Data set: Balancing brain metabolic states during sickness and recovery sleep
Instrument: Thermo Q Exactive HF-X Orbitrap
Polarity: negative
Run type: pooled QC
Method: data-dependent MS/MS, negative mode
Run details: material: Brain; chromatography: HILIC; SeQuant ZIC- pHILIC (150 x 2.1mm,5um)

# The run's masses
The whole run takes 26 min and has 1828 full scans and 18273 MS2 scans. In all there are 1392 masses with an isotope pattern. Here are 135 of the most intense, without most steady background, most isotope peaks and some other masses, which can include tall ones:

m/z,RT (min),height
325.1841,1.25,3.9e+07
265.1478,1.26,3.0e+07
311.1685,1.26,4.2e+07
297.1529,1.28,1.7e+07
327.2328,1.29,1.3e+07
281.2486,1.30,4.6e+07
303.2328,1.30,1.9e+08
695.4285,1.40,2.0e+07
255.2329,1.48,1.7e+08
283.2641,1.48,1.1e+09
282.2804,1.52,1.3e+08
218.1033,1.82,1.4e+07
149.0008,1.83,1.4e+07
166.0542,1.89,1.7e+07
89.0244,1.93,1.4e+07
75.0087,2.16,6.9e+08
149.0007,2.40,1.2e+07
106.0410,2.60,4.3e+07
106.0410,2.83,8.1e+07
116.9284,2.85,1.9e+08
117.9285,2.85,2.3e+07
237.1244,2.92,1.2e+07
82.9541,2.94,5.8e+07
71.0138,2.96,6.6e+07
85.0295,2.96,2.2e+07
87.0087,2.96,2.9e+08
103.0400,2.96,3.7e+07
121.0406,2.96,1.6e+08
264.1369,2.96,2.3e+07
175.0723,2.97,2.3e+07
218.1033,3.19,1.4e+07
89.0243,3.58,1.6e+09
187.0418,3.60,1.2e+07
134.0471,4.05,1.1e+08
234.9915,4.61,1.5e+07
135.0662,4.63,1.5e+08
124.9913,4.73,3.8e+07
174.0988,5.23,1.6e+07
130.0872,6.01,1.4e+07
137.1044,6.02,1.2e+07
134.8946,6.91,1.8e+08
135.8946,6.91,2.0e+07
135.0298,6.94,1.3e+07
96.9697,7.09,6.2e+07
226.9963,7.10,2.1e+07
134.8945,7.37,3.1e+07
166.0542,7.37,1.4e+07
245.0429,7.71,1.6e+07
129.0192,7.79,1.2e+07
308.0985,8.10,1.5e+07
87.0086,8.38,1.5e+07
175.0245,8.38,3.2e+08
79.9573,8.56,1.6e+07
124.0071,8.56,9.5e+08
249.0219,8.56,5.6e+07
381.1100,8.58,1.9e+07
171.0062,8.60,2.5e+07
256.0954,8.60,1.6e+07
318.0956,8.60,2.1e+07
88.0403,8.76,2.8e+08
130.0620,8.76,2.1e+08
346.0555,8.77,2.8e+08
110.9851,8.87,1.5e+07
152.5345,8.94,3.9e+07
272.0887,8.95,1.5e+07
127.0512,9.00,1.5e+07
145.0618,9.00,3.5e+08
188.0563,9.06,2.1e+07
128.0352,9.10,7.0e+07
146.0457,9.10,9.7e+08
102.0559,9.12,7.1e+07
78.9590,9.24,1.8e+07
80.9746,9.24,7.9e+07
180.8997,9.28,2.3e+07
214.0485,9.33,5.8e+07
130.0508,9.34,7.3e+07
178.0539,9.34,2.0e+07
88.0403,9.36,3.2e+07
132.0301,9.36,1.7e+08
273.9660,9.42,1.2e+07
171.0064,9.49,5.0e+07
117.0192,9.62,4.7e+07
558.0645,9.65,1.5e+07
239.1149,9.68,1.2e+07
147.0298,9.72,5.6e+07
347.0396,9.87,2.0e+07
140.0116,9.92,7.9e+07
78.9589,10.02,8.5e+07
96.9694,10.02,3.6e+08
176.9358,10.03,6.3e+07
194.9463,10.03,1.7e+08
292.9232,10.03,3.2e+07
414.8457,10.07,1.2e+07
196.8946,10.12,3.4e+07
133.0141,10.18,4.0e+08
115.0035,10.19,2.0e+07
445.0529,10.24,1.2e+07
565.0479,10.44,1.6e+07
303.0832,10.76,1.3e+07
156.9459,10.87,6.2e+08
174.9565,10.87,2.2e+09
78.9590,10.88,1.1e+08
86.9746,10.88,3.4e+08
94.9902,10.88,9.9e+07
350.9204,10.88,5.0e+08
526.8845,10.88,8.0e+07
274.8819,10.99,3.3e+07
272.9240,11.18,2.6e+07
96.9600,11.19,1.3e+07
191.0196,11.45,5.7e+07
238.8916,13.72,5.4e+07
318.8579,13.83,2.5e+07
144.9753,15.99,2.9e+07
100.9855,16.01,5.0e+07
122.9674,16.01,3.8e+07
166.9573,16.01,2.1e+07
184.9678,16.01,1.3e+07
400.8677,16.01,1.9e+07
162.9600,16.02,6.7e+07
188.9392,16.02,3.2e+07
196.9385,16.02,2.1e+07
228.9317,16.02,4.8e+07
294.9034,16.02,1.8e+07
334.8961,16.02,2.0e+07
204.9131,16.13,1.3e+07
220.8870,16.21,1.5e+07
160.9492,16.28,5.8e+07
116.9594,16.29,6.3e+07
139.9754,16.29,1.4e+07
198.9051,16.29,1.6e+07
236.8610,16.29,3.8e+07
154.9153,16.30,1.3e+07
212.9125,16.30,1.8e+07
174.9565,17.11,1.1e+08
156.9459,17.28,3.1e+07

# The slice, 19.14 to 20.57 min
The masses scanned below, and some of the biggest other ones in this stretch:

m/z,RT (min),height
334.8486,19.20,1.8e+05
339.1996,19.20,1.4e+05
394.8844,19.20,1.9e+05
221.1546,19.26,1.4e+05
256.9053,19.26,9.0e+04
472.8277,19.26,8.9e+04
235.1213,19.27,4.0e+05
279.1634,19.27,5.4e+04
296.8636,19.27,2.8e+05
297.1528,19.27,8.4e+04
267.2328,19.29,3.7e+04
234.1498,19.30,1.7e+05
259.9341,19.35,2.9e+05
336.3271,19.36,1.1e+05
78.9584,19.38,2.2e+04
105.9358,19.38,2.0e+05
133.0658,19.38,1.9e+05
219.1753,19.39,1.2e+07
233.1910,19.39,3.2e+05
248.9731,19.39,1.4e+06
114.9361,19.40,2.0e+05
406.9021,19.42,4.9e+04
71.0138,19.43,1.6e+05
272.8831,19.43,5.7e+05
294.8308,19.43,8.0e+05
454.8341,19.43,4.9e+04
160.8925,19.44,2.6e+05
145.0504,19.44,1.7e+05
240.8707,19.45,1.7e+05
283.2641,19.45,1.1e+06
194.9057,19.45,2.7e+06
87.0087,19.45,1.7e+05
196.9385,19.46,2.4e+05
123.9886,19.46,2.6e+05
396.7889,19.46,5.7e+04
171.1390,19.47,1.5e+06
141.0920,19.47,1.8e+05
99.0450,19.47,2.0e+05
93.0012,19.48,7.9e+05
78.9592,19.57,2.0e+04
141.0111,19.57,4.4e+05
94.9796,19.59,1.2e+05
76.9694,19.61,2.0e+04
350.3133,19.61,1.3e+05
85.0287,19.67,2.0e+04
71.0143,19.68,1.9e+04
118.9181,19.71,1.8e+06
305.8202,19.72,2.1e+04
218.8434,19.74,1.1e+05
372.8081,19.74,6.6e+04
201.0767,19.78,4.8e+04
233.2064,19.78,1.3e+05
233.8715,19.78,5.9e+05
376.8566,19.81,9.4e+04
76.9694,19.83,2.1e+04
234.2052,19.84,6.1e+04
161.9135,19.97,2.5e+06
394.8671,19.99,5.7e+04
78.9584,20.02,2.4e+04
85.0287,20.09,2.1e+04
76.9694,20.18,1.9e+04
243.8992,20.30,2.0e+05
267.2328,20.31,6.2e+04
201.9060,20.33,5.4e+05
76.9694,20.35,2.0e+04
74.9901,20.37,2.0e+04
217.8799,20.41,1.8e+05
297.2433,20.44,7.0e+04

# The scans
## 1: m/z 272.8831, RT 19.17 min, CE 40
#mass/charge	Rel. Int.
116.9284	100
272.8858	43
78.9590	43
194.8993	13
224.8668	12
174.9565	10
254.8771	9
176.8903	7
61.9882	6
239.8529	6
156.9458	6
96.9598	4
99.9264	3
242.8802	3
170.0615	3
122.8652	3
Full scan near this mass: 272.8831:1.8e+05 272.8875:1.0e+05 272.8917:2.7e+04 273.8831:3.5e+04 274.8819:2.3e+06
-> Likely inorganic or metal-containing ion.

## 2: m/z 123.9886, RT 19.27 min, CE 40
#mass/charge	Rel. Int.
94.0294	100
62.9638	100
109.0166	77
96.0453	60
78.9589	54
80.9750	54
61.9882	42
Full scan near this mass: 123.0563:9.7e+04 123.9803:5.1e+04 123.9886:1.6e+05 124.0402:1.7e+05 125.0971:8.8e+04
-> Likely inorganic or metal-containing ion. The spectrum may be mixed.

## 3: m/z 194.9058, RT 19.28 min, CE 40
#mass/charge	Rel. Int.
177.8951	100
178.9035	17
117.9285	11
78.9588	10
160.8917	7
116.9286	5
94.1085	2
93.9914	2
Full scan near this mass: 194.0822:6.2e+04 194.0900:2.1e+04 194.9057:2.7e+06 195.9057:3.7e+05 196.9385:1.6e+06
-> Likely inorganic or metal-containing ion.

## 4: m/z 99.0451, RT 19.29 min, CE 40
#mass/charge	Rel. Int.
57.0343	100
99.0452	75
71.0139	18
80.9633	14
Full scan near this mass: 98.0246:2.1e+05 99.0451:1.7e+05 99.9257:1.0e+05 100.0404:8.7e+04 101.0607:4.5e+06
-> Ion C5H7O2-, likely [M-H]- of C5H8O2; structure open. Class: Organooxygen compounds.
Peak formulas, by exact mass: 99.0452: C5H7O2- precursor; 71.0139: C3H3O2- (C2H4 lost); 57.0343: C3H5O- (C2H2O lost)

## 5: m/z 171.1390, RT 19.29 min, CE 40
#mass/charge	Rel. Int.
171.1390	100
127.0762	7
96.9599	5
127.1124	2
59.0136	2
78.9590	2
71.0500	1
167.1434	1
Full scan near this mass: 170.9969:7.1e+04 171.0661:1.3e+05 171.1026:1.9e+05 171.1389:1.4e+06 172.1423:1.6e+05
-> Ion C10H19O2-, likely [M-H]- of C10H20O2; structure open.
Peak formulas, by exact mass: 171.1390: C10H19O2- precursor; 127.1124: C8H15O- (C2H4O lost); 127.0762: C7H11O2- (C3H8 lost); 71.0500: C4H7O-; 59.0136: C2H3O2-

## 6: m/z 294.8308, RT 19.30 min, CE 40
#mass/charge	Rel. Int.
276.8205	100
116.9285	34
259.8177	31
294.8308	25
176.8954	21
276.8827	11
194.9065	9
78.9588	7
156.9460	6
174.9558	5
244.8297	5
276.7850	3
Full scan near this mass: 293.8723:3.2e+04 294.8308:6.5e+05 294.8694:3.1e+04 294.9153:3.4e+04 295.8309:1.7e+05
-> Likely inorganic or metal-containing ion.

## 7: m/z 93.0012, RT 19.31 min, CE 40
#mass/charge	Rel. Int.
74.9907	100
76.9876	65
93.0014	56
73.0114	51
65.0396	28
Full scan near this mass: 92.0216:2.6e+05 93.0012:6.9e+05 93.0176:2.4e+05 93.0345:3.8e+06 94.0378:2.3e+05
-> Ion formula probably C2H5O2S-. Another ion of the same compound would help confirm this. The spectrum may be mixed.

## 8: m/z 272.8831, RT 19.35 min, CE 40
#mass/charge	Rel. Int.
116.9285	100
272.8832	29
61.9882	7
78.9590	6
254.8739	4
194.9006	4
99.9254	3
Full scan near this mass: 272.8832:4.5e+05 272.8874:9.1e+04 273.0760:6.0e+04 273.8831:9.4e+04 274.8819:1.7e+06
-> Likely inorganic or metal-containing ion. This scan alone may not settle the call.

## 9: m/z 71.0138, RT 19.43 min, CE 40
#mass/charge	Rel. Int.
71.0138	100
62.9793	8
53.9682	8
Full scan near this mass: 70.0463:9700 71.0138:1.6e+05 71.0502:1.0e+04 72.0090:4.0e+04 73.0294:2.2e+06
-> Ion formula probably C3H3O2-. Another ion of the same compound would help confirm this.

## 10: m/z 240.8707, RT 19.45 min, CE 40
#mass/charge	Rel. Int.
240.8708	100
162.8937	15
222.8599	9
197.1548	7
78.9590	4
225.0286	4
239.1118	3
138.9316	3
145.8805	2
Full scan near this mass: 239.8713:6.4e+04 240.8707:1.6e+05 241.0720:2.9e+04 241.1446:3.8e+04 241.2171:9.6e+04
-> Likely inorganic or metal-containing ion. The spectrum may be mixed.

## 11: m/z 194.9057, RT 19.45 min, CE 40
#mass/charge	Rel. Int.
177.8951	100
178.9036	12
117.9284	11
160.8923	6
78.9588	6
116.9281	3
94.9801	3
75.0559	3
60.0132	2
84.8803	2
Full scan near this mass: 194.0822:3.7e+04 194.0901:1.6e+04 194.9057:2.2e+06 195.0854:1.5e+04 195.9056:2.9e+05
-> Likely inorganic or metal-containing ion.

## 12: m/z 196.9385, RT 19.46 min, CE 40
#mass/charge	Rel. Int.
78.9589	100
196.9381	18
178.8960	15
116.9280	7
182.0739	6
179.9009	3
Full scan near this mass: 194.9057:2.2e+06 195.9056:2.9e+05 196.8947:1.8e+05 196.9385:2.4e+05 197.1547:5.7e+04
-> Likely Medronic acid, O=P(O)(O)CP(=O)(O)O (CH6O6P2, [M+Na-2H]-). Class: Organic phosphonic acids and derivatives. Another ion of the same compound would help confirm this. The spectrum may be mixed.
Peak formulas, by exact mass: 196.9381: CH4NaO6P2- precursor; 78.9589: O3P- metaphosphate

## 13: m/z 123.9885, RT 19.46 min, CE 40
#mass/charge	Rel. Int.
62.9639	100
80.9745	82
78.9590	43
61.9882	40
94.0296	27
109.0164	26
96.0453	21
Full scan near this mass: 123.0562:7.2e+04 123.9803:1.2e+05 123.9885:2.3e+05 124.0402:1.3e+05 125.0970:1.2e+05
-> Likely inorganic or metal-containing ion. The spectrum may be mixed.

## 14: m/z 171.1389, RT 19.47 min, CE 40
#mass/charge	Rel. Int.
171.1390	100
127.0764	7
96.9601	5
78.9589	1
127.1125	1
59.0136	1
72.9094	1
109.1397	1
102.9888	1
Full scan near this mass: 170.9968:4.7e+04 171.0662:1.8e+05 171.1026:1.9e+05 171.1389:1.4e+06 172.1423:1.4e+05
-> Ion C10H19O2-, likely [M-H]- of C10H20O2; structure open.
Peak formulas, by exact mass: 171.1390: C10H19O2- precursor; 127.1125: C8H15O- (C2H4O lost); 127.0764: C7H11O2- (C3H8 lost); 59.0136: C2H3O2-

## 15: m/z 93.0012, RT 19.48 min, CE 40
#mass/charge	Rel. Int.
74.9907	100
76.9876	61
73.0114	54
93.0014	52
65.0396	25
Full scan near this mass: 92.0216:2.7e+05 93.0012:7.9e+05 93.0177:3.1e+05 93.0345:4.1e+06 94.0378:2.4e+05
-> Ion formula probably C2H5O2S-. Another ion of the same compound would help confirm this. The spectrum may be mixed.

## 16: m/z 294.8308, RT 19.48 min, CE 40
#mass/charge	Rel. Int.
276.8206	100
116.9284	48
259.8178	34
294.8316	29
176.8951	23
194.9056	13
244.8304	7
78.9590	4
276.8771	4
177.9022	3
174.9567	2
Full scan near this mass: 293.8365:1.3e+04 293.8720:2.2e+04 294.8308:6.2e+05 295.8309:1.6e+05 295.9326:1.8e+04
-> Likely inorganic or metal-containing ion.

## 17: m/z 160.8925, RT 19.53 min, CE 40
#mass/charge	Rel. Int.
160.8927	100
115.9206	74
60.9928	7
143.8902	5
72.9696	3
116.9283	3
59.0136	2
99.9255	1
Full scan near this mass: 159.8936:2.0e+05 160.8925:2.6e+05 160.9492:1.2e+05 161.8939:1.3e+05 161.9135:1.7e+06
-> Likely inorganic or metal-containing ion.

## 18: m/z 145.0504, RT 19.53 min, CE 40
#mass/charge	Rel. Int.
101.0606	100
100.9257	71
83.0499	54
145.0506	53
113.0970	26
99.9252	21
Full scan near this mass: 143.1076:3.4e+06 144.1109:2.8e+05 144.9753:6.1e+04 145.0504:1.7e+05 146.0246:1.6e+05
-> The ion is C6H9O4-.
Peak formulas, by exact mass: 145.0506: C6H9O4- precursor; 101.0606: C5H9O2- (CO2 lost); 83.0499: C5H7O- (CH2O3 lost)

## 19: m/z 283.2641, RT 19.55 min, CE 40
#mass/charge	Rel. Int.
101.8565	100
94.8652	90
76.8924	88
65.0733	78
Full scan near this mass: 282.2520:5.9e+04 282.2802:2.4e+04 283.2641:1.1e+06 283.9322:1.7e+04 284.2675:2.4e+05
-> The ion is C18H35O2-. Much of the strong signal is not assigned to this ion.

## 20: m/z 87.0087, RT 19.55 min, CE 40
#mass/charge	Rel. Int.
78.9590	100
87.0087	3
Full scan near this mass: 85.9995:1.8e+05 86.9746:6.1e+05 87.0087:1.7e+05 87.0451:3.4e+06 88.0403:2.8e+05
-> Ion formula probably C3H3O3-. The spectrum may be mixed.

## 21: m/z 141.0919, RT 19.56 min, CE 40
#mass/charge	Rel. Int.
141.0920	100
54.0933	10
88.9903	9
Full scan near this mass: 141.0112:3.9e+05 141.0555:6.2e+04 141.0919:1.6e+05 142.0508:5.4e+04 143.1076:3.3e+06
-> The ion is C8H13O2-. This scan alone may not settle the call. The spectrum may be mixed.

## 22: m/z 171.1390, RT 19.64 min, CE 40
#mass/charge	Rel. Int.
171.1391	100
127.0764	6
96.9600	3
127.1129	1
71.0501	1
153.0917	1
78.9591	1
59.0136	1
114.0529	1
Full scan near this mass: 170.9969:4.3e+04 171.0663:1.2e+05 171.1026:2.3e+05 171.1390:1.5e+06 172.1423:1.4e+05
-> Ion C10H19O2-, likely [M-H]- of C10H20O2; structure open.
Peak formulas, by exact mass: 171.1391: C10H19O2- precursor; 127.1129: C8H15O- (C2H4O lost); 127.0764: C7H11O2- (C3H8 lost); 71.0501: C4H7O-; 59.0136: C2H3O2-

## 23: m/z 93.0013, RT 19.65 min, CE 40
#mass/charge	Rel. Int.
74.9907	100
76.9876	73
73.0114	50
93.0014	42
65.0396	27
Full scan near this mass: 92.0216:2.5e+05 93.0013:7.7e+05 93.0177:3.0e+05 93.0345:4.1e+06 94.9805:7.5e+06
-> Ion formula probably C2H5O2S-. Another ion of the same compound would help confirm this. The spectrum may be mixed.

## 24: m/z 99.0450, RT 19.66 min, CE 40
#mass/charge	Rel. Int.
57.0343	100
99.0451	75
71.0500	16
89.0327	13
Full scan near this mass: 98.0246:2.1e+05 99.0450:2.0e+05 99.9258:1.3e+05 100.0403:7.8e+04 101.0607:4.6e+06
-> Ion C5H7O2-, likely [M-H]- of C5H8O2; structure open.
Possible structures for C5H8O2 [M-H]- (probability): CCC(=O)C(C)=O: 0.35; Acetylacetone, CC(=O)CC(C)=O: 0.05; 4-hydroxy-3-penten-2-one, CC(=O)C=C(C)O: 0.04; none of these: 0.56
Peak formulas, by exact mass: 99.0451: C5H7O2- precursor; 71.0500: C4H7O- (CO lost); 57.0343: C3H5O- (C2H2O lost)

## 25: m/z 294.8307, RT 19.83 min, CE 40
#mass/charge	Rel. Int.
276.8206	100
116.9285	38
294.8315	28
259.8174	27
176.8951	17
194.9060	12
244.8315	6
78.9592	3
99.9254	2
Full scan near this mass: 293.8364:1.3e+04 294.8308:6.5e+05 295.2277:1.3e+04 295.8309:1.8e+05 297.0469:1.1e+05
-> Likely inorganic or metal-containing ion.

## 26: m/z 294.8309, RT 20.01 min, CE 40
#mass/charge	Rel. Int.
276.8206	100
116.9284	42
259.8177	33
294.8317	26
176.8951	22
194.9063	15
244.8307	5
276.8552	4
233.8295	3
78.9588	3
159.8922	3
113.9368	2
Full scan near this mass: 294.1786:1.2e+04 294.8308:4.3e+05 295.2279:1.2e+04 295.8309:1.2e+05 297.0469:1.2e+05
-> Likely inorganic or metal-containing ion.

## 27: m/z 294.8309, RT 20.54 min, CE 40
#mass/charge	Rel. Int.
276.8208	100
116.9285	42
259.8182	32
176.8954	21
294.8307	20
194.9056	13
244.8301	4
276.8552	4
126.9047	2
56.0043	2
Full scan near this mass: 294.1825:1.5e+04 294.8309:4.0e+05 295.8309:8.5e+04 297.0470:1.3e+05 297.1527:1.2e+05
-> Likely inorganic or metal-containing ion.

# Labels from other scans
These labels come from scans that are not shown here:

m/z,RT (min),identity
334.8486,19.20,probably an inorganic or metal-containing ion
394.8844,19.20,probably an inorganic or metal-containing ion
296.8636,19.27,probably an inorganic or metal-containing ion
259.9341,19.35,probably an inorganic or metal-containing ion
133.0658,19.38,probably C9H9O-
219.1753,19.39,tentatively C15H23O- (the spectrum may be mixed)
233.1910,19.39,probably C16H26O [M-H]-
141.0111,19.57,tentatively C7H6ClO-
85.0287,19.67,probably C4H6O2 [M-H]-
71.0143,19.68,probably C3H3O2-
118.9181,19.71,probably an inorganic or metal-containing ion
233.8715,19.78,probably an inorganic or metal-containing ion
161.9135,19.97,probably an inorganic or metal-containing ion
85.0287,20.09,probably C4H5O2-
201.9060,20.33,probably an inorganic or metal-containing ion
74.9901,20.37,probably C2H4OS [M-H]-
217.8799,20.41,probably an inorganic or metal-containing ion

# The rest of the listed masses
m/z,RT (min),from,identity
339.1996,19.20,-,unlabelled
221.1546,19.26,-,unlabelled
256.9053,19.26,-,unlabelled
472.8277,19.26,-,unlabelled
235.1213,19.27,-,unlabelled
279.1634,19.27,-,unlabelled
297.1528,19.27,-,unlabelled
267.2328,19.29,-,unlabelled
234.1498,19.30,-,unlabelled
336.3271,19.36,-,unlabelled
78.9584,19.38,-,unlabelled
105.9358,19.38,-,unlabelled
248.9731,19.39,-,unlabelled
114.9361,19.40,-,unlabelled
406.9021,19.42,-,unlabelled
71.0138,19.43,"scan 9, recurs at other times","tentatively C3H3O2- (perhaps background, or a peak's tail)"
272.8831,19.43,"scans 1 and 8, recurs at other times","probably an inorganic or metal-containing ion (perhaps background, or a peak's tail)"
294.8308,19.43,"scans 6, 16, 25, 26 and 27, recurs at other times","probably an inorganic or metal-containing ion (perhaps background, or a peak's tail)"
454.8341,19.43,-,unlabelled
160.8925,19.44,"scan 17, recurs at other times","probably an inorganic or metal-containing ion (perhaps background, or a peak's tail)"
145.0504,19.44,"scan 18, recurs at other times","C6H9O4- (perhaps background, or a peak's tail)"
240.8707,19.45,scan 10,probably an inorganic or metal-containing ion
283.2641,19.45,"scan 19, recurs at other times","probably C18H35O2- (the spectrum may be mixed) (perhaps background, or a peak's tail)"
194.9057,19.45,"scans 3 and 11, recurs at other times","probably an inorganic or metal-containing ion (perhaps background, or a peak's tail)"
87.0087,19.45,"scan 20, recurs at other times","tentatively C3H3O3- (the spectrum may be mixed) (perhaps background, or a peak's tail)"
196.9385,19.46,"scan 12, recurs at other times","likely Medronic acid, CH6O6P2 [M+Na-2H]- (the spectrum may be mixed) (perhaps background, or a peak's tail)"
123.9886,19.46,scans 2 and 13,probably an inorganic or metal-containing ion
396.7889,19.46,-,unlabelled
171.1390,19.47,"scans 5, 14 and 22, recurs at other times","probably C10H20O2 [M-H]- (perhaps background, or a peak's tail)"
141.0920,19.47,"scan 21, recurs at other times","probably C8H13O2- (the spectrum may be mixed) (perhaps background, or a peak's tail)"
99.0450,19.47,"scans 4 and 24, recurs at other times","probably C5H8O2 [M-H]- (perhaps background, or a peak's tail)"
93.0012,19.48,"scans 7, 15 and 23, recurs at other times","tentatively C2H5O2S- (the spectrum may be mixed) (perhaps background, or a peak's tail)"
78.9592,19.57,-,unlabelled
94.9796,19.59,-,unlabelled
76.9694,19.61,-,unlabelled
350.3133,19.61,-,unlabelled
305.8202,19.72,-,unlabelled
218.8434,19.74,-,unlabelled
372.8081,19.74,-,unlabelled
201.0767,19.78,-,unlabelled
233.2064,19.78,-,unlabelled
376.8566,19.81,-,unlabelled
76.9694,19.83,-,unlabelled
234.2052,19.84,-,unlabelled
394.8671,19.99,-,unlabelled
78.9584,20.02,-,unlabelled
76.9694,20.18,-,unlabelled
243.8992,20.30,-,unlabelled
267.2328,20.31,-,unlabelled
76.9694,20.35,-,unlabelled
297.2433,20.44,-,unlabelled